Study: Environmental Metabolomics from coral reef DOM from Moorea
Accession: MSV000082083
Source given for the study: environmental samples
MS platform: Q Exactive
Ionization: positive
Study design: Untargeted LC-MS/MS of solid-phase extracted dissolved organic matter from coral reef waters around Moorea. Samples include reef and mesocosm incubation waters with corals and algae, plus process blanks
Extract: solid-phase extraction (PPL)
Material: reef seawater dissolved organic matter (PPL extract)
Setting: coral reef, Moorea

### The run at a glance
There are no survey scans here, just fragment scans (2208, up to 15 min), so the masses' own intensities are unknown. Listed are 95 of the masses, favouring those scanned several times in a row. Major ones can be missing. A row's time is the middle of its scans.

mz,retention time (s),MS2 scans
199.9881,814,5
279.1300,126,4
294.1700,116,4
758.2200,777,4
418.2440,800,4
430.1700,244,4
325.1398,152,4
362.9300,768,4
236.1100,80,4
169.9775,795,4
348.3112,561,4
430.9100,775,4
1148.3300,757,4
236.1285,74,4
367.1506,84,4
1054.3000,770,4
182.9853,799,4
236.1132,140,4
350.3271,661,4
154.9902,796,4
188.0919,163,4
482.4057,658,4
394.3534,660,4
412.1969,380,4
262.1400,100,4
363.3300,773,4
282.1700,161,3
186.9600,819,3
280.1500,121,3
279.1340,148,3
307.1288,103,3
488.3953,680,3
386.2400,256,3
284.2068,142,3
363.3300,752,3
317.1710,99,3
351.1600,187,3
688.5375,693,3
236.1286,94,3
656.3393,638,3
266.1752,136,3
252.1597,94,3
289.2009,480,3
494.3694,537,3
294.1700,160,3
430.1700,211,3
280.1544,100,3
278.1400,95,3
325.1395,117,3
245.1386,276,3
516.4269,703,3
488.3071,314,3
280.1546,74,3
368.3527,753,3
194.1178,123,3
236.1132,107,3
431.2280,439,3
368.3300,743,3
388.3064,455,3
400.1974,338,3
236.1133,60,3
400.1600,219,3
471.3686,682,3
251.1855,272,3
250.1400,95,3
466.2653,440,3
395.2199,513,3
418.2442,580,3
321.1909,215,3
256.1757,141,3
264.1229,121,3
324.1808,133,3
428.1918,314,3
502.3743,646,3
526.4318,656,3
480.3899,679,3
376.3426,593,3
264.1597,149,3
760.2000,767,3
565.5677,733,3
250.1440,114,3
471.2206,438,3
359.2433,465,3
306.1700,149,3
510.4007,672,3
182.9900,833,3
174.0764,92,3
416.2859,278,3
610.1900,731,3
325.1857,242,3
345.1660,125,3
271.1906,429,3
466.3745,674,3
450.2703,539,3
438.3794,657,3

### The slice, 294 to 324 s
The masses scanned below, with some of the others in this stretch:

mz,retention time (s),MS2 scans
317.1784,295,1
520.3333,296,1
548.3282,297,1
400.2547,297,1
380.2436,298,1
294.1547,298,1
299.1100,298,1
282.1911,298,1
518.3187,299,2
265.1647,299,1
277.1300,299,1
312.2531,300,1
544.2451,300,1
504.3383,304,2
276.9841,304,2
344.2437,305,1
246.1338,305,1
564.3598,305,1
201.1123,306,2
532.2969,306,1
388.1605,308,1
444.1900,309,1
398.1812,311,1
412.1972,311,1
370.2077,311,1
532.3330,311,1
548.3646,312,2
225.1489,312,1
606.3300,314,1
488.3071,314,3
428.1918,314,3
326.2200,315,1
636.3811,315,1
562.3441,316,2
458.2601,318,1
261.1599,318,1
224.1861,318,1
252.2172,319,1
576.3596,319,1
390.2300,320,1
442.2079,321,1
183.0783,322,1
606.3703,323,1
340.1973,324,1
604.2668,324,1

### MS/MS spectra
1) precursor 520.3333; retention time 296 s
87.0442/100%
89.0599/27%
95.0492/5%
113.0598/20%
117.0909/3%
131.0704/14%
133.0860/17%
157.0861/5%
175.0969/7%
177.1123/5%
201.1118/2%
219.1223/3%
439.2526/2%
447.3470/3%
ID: [M+NH4]+ of C22H46O12, probably undecaethylene glycol, OCCOCCOCCOCCOCCOCCOCCOCCOCCOCCOCCO.
Peak assignments:
  87.0442 C4H7O2+
  89.0599 C4H9O2+ from *CCOCCO
  95.0492 C6H7O+
  113.0598 C6H9O2+
  131.0704 C6H11O3+
  133.0860 C6H13O3+ from *CCOCCOCCO
  157.0861 C8H13O3+
  175.0969 C8H15O4+
  177.1123 C8H17O4+ from *CCOCCOCCOCCO
Candidates for C22H46O12 [M+NH4]+, with the chance of each:
  undecaethylene glycol, OCCOCCOCCOCCOCCOCCOCCOCCOCCOCCOCCO 0.71
  something else 0.29

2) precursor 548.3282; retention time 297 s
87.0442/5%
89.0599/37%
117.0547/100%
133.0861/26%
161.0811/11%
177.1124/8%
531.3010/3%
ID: [M+NH4]+ of C23H46O13, probably COC(=O)COCCOCCOCCOCCOCCOCCOCCOCCOCCOCCO. Likely class: Carboxylic acids and derivatives.
Peak assignments:
  87.0442 C4H7O2+
  89.0599 C4H9O2+ from *CCOCCO
  117.0547 C5H9O3+
  133.0861 C6H13O3+ from *CCOCCOCCO
  161.0811 C7H13O4+
  177.1124 C8H17O4+ from *CCOCCOCCOCCO
Candidates for C23H46O13 [M+NH4]+, with the chance of each:
  COC(=O)COCCOCCOCCOCCOCCOCCOCCOCCOCCOCCO 0.73
  O=C(O)CCOCCOCCOCCOCCOCCOCCOCCOCCOCCOCCO 0.04
  something else 0.23

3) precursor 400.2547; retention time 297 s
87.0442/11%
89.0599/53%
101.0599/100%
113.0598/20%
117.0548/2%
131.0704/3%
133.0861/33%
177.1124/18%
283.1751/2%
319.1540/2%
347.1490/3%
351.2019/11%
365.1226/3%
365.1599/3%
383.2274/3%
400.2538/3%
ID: C17H38NO9+; most likely C17H34O9 as [M+NH4]+. No structure assigned.
Peak assignments:
  87.0442 C4H7O2+
  89.0599 C4H9O2+
  101.0599 C5H9O2+
  113.0598 C6H9O2+
  133.0861 C6H13O3+
  177.1124 C8H17O4+
  351.2019 C16H31O8+
  400.2538 C17H38NO9+ precursor

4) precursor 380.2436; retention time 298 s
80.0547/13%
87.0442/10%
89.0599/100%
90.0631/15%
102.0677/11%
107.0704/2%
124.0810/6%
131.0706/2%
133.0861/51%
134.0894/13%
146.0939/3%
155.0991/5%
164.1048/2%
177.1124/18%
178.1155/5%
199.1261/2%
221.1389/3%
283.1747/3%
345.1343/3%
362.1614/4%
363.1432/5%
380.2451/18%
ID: Ion formula probably C21H34NO5+.
Peak assignments:
  87.0442 C4H7O2+
  380.2451 C21H34NO5+ precursor

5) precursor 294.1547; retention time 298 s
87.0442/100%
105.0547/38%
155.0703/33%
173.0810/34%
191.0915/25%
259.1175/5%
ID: [M+NH4]+ of C12H20O7; best candidate, uncertain: 3R-[3R-(3R-Hydroxybutyryloxy)-butyryloxy)buteric acid, CC(O)CC(=O)OC(C)CC(=O)OC(C)CC(=O)O. Likely class: Carboxylic acids and derivatives.
Peak assignments:
  87.0442 C4H7O2+
  105.0547 C4H9O3+
  155.0703 C8H11O3+
  173.0810 C8H13O4+
  191.0915 C8H15O5+
  259.1175 C12H19O6+
Candidates for C12H20O7 [M+NH4]+, with the chance of each:
  3R-[3R-(3R-Hydroxybutyryloxy)-butyryloxy)buteric acid, CC(O)CC(=O)OC(C)CC(=O)OC(C)CC(=O)O 0.70
  something else 0.30

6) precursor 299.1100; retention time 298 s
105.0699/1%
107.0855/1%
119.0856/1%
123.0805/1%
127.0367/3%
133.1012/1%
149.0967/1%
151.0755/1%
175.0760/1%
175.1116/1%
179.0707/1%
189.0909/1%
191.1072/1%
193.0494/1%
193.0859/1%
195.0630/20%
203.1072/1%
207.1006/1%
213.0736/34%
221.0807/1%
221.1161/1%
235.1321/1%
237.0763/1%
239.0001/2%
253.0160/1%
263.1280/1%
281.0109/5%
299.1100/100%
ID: Elutes with scan 5, and the two masses fit one molecule, C12H20O7, as [M+NH4]+ there and [M+Na]+ here. That would make the ion C12H20NaO7+.
Peak assignments:
  127.0367 C4H8NaO3+
  195.0630 C8H12NaO4+
  213.0736 C8H14NaO5+
  299.1100 C12H20NaO7+ precursor
Candidates for C12H20O7 [M+Na]+, with the chance of each:
  3R-[3R-(3R-Hydroxybutyryloxy)-butyryloxy)buteric acid, CC(O)CC(=O)OC(C)CC(=O)OC(C)CC(=O)O 0.49
  something else 0.51

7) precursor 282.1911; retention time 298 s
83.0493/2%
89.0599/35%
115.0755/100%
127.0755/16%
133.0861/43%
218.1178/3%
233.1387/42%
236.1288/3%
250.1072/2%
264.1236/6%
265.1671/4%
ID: C12H28NO6+; most likely C12H24O6 as [M+NH4]+. No structure assigned.
Peak assignments:
  89.0599 C4H9O2+
  115.0755 C6H11O2+
  127.0755 C7H11O2+
  133.0861 C6H13O3+
  233.1387 C11H21O5+

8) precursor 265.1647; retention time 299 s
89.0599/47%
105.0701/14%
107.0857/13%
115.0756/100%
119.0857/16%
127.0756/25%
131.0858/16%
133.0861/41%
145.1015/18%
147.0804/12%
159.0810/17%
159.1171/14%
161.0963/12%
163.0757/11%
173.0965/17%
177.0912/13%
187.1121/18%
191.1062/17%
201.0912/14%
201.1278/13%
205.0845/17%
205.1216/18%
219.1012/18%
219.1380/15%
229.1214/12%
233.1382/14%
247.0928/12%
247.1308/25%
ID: Appears at about the same time as scan 7, and together they fit one molecule, C12H24O6, as [M+NH4]+ there and [M+H]+ here. So this ion is probably C12H25O6+.
Peak assignments:
  89.0599 C4H9O2+
  105.0701 C8H9+
  107.0857 C8H11+
  115.0756 C6H11O2+
  119.0857 C9H11+
  127.0756 C7H11O2+
  131.0858 C10H11+
  133.0861 C6H13O3+
  145.1015 C11H13+
  147.0804 C10H11O+
  161.0963 C11H13O+
  163.0757 C10H11O2+
  177.0912 C11H13O2+
  233.1382 C11H21O5+

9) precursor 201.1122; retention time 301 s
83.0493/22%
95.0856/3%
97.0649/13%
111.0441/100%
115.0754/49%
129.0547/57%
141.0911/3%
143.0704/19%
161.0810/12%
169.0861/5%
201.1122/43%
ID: Ion formula C10H17O4+; adduct and structure open.
Peak assignments:
  83.0493 C5H7O+
  97.0649 C6H9O+
  111.0441 C6H7O2+
  115.0754 C6H11O2+
  129.0547 C6H9O3+
  143.0704 C7H11O3+
  161.0810 C7H13O4+
  169.0861 C9H13O3+
  201.1122 C10H17O4+ precursor

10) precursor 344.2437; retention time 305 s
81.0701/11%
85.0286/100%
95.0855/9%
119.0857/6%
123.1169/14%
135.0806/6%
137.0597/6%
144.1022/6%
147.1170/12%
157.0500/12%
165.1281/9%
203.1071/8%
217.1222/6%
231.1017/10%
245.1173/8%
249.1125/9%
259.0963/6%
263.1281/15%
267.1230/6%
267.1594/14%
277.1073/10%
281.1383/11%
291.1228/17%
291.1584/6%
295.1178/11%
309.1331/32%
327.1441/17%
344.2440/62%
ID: [M+H]+ of CAR 11:1;O, C18H33NO5 (rule-based lipid annotation).
Peak assignments:
  81.0701 C6H9+
  85.0286 C4H5O2+
  95.0855 C7H11+
  119.0857 C9H11+
  123.1169 C9H15+
  135.0806 C9H11O+
  137.0597 C8H9O2+
  144.1022 C7H14NO2+
  147.1170 C11H15+
  157.0500 C7H9O4+
  165.1281 C11H17O+
  267.1594 C15H23O4+
  344.2440 C18H34NO5+ precursor

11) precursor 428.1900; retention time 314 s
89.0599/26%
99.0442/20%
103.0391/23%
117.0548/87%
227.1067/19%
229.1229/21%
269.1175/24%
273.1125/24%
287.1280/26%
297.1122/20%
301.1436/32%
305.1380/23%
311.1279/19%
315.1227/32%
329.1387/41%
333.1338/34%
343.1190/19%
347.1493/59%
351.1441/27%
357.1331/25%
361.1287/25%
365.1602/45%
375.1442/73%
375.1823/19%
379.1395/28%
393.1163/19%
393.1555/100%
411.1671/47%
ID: Small ions: 117.0548 C5H9O3+, 103.0391 C4H7O3+, 99.0442 C5H7O2+, 89.0599 C4H9O2+.

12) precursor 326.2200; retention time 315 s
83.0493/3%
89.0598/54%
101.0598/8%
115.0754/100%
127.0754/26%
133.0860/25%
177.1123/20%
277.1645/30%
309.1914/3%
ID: Small ions: 133.0860 C6H13O3+, 115.0754 C6H11O2+, 101.0598 C5H9O2+, 89.0598 C4H9O2+.

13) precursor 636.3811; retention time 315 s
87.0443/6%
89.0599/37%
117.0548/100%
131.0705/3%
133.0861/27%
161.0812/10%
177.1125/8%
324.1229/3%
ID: [M+NH4]+ of C27H54O15, probably COC(=O)COCCOCCOCCOCCOCCOCCOCCOCCOCCOCCOCCOCCO.
Peak assignments:
  87.0443 C4H7O2+
  89.0599 C4H9O2+ from *CCOCCO
  117.0548 C5H9O3+
  133.0861 C6H13O3+ from *CCOCCOCCO
  161.0812 C7H13O4+
  177.1125 C8H17O4+ from *CCOCCOCCOCCO
Candidates for C27H54O15 [M+NH4]+, with the chance of each:
  COC(=O)COCCOCCOCCOCCOCCOCCOCCOCCOCCOCCOCCOCCO 0.74
  O=C(O)CCOCCOCCOCCOCCOCCOCCOCCOCCOCCOCCOCCOCCO 0.06
  something else 0.20

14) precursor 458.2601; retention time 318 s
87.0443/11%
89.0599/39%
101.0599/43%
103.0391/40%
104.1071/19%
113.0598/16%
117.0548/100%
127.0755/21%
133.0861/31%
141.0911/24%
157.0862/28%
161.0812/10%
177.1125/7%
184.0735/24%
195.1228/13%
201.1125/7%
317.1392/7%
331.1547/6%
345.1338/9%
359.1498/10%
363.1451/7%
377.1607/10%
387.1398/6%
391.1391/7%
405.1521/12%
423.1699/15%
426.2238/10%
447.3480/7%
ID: C19H40NO11+; most likely C19H36O11 as [M+NH4]+. No structure assigned.
Peak assignments:
  87.0443 C4H7O2+
  89.0599 C4H9O2+
  101.0599 C5H9O2+
  103.0391 C4H7O3+
  113.0598 C6H9O2+
  117.0548 C5H9O3+
  127.0755 C7H11O2+
  133.0861 C6H13O3+
  141.0911 C8H13O2+
  157.0862 C8H13O3+
  161.0812 C7H13O4+
  177.1125 C8H17O4+
  195.1228 C8H19O5+
  201.1125 C10H17O4+

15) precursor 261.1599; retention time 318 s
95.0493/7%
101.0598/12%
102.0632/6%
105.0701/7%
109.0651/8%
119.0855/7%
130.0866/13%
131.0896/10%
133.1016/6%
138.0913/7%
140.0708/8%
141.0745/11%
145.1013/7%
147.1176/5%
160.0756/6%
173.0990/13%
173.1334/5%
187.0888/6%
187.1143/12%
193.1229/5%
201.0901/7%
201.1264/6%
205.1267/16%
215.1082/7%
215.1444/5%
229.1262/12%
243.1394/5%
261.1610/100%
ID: Ion formula C15H21N2O2+; adduct and structure open. This ion alone may not settle the call.
Peak assignments:
  95.0493 C6H7O+
  101.0598 C5H9O2+
  105.0701 C8H9+
  109.0651 C7H9O+
  119.0855 C9H11+
  130.0866 C6H12NO2+
  133.1016 C10H13+
  138.0913 C8H12NO+
  140.0708 C7H10NO2+
  145.1013 C11H13+
  147.1176 C11H15+
  160.0756 C10H10NO+
  173.1334 C13H17+
  193.1229 C12H17O2+
  261.1610 C15H21N2O2+ precursor

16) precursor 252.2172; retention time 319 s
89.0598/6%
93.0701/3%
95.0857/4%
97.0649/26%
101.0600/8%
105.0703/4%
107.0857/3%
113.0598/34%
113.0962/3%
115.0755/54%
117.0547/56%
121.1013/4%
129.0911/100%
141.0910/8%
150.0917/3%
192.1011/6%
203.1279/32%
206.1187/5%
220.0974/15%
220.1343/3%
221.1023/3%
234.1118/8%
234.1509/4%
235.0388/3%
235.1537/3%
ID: C12H30NO4+; most likely C12H26O4 as [M+NH4]+. No structure assigned. This scan alone may not settle the call.
Peak assignments:
  89.0598 C4H9O2+
  97.0649 C6H9O+
  101.0600 C5H9O2+
  113.0598 C6H9O2+
  115.0755 C6H11O2+
  117.0547 C5H9O3+
  121.1013 C9H13+
  129.0911 C7H13O2+

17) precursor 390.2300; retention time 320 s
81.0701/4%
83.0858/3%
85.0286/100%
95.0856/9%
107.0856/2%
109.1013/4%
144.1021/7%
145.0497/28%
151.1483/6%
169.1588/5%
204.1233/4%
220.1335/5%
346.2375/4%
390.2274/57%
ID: Ion formula probably C22H32NO5+.
Peak assignments:
  85.0286 C4H5O2+
  95.0856 C7H11+
  144.1021 C7H14NO2+
  145.0497 C6H9O4+
  151.1483 C11H19+
  169.1588 C11H21O+
  220.1335 C13H18NO2+
  346.2375 C21H32NO3+
  390.2274 C22H32NO5+ precursor

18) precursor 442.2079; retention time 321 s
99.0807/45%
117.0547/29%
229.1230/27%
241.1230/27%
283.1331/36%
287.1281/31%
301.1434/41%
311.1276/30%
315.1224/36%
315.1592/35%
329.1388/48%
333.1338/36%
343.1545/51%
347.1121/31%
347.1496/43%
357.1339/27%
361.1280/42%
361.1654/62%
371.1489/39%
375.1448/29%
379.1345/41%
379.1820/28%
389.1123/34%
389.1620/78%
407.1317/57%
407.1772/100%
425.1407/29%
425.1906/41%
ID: C21H32NO9+; most likely C21H28O9 as [M+NH4]+. No structure assigned.
Peak assignments:
  99.0807 C6H11O+
  117.0547 C5H9O3+
  229.1230 C15H17O2+
  241.1230 C16H17O2+
  283.1331 C18H19O3+
  301.1434 C18H21O4+
  311.1276 C19H19O4+
  315.1224 C18H19O5+
  315.1592 C19H23O4+
  329.1388 C19H21O5+
  333.1338 C18H21O6+
  343.1545 C20H23O5+
  347.1121 C18H19O7+
  347.1496 C19H23O6+
  357.1339 C20H21O6+
  361.1280 C19H21O7+
  361.1654 C20H25O6+
  371.1489 C21H23O6+
  375.1448 C20H23O7+

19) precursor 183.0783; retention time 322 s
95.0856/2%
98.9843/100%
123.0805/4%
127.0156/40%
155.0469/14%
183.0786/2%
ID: Triethyl phosphate, CCOP(=O)(OCC)OCC; C6H15O4P, [M+H]+. No standard was run.
Peak assignments:
  98.9843 H4O4P+
  127.0156 C2H8O4P+
  155.0469 C4H12O4P+
  183.0786 C6H16O4P+ precursor
Candidates for C6H15O4P [M+H]+, with the chance of each:
  Triethyl phosphate, CCOP(=O)(OCC)OCC 0.98
  something else 0.02

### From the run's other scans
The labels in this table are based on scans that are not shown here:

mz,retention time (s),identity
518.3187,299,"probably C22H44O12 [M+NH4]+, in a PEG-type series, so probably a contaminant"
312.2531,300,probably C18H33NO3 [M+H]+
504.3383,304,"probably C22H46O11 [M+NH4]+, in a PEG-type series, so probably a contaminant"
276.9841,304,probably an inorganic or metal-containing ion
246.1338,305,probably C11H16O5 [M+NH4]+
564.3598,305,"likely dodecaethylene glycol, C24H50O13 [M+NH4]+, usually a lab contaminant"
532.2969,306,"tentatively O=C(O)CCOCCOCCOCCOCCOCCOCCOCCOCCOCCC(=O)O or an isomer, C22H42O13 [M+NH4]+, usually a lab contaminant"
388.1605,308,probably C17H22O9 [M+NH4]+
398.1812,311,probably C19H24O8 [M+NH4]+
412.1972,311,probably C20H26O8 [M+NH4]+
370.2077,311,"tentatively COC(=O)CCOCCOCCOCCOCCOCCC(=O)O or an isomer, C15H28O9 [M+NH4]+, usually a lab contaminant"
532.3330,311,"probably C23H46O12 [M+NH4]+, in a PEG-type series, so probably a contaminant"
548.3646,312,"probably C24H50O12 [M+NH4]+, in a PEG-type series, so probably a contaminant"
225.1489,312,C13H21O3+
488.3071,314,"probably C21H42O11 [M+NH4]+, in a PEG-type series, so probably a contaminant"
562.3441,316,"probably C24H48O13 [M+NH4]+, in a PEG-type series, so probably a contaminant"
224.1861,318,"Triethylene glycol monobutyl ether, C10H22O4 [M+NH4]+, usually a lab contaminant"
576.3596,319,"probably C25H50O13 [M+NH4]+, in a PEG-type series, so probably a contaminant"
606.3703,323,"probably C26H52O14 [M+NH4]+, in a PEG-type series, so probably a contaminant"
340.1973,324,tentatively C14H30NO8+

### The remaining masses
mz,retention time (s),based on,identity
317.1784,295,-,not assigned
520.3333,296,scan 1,"likely undecaethylene glycol, C22H46O12 [M+NH4]+, usually a lab contaminant"
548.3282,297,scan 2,"likely COC(=O)COCCOCCOCCOCCOCCOCCOCCOCCOCCOCCO, C23H46O13 [M+NH4]+, usually a lab contaminant"
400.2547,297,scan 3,"probably C17H34O9 [M+NH4]+, in a PEG-type series, so probably a contaminant"
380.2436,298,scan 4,tentatively C21H34NO5+
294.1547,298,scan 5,"tentatively 3R-[3R-(3R-Hydroxybutyryloxy)-butyryloxy)buteric acid, C12H20O7 [M+NH4]+"
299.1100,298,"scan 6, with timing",probably [M+Na]+ of the molecule that gives 294.1547 (C12H20O7)
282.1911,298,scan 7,probably C12H24O6 [M+NH4]+
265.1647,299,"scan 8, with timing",probably [M+H]+ of the molecule that gives 282.1911 (C12H24O6)
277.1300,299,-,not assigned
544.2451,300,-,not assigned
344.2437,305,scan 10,"CAR 11:1;O, C18H33NO5 [M+H]+"
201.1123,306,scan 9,C10H17O4+
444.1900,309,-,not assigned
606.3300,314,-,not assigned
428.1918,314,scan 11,not assigned
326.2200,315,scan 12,not assigned
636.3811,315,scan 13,"likely COC(=O)COCCOCCOCCOCCOCCOCCOCCOCCOCCOCCOCCOCCO, C27H54O15 [M+NH4]+, usually a lab contaminant"
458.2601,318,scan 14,"probably C19H36O11 [M+NH4]+, in a PEG-type series, so probably a contaminant"
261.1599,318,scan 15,probably C15H21N2O2+
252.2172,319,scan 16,probably C12H26O4 [M+NH4]+
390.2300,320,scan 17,tentatively C22H32NO5+
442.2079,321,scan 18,probably C21H28O9 [M+NH4]+
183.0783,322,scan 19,"Triethyl phosphate, C6H15O4P [M+H]+, usually a lab contaminant"
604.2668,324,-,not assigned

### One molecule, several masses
- At 298 s, 2 masses probably come from one molecule, tentatively 3R-[3R-(3R-Hydroxybutyryloxy)-butyryloxy)buteric acid (C12H20O7): 294.1547 [M+NH4]+ and 299.1100 [M+Na]+.
- At 298 s, 2 masses probably come from one molecule, C12H24O6: 282.1911 [M+NH4]+ and 265.1647 [M+H]+.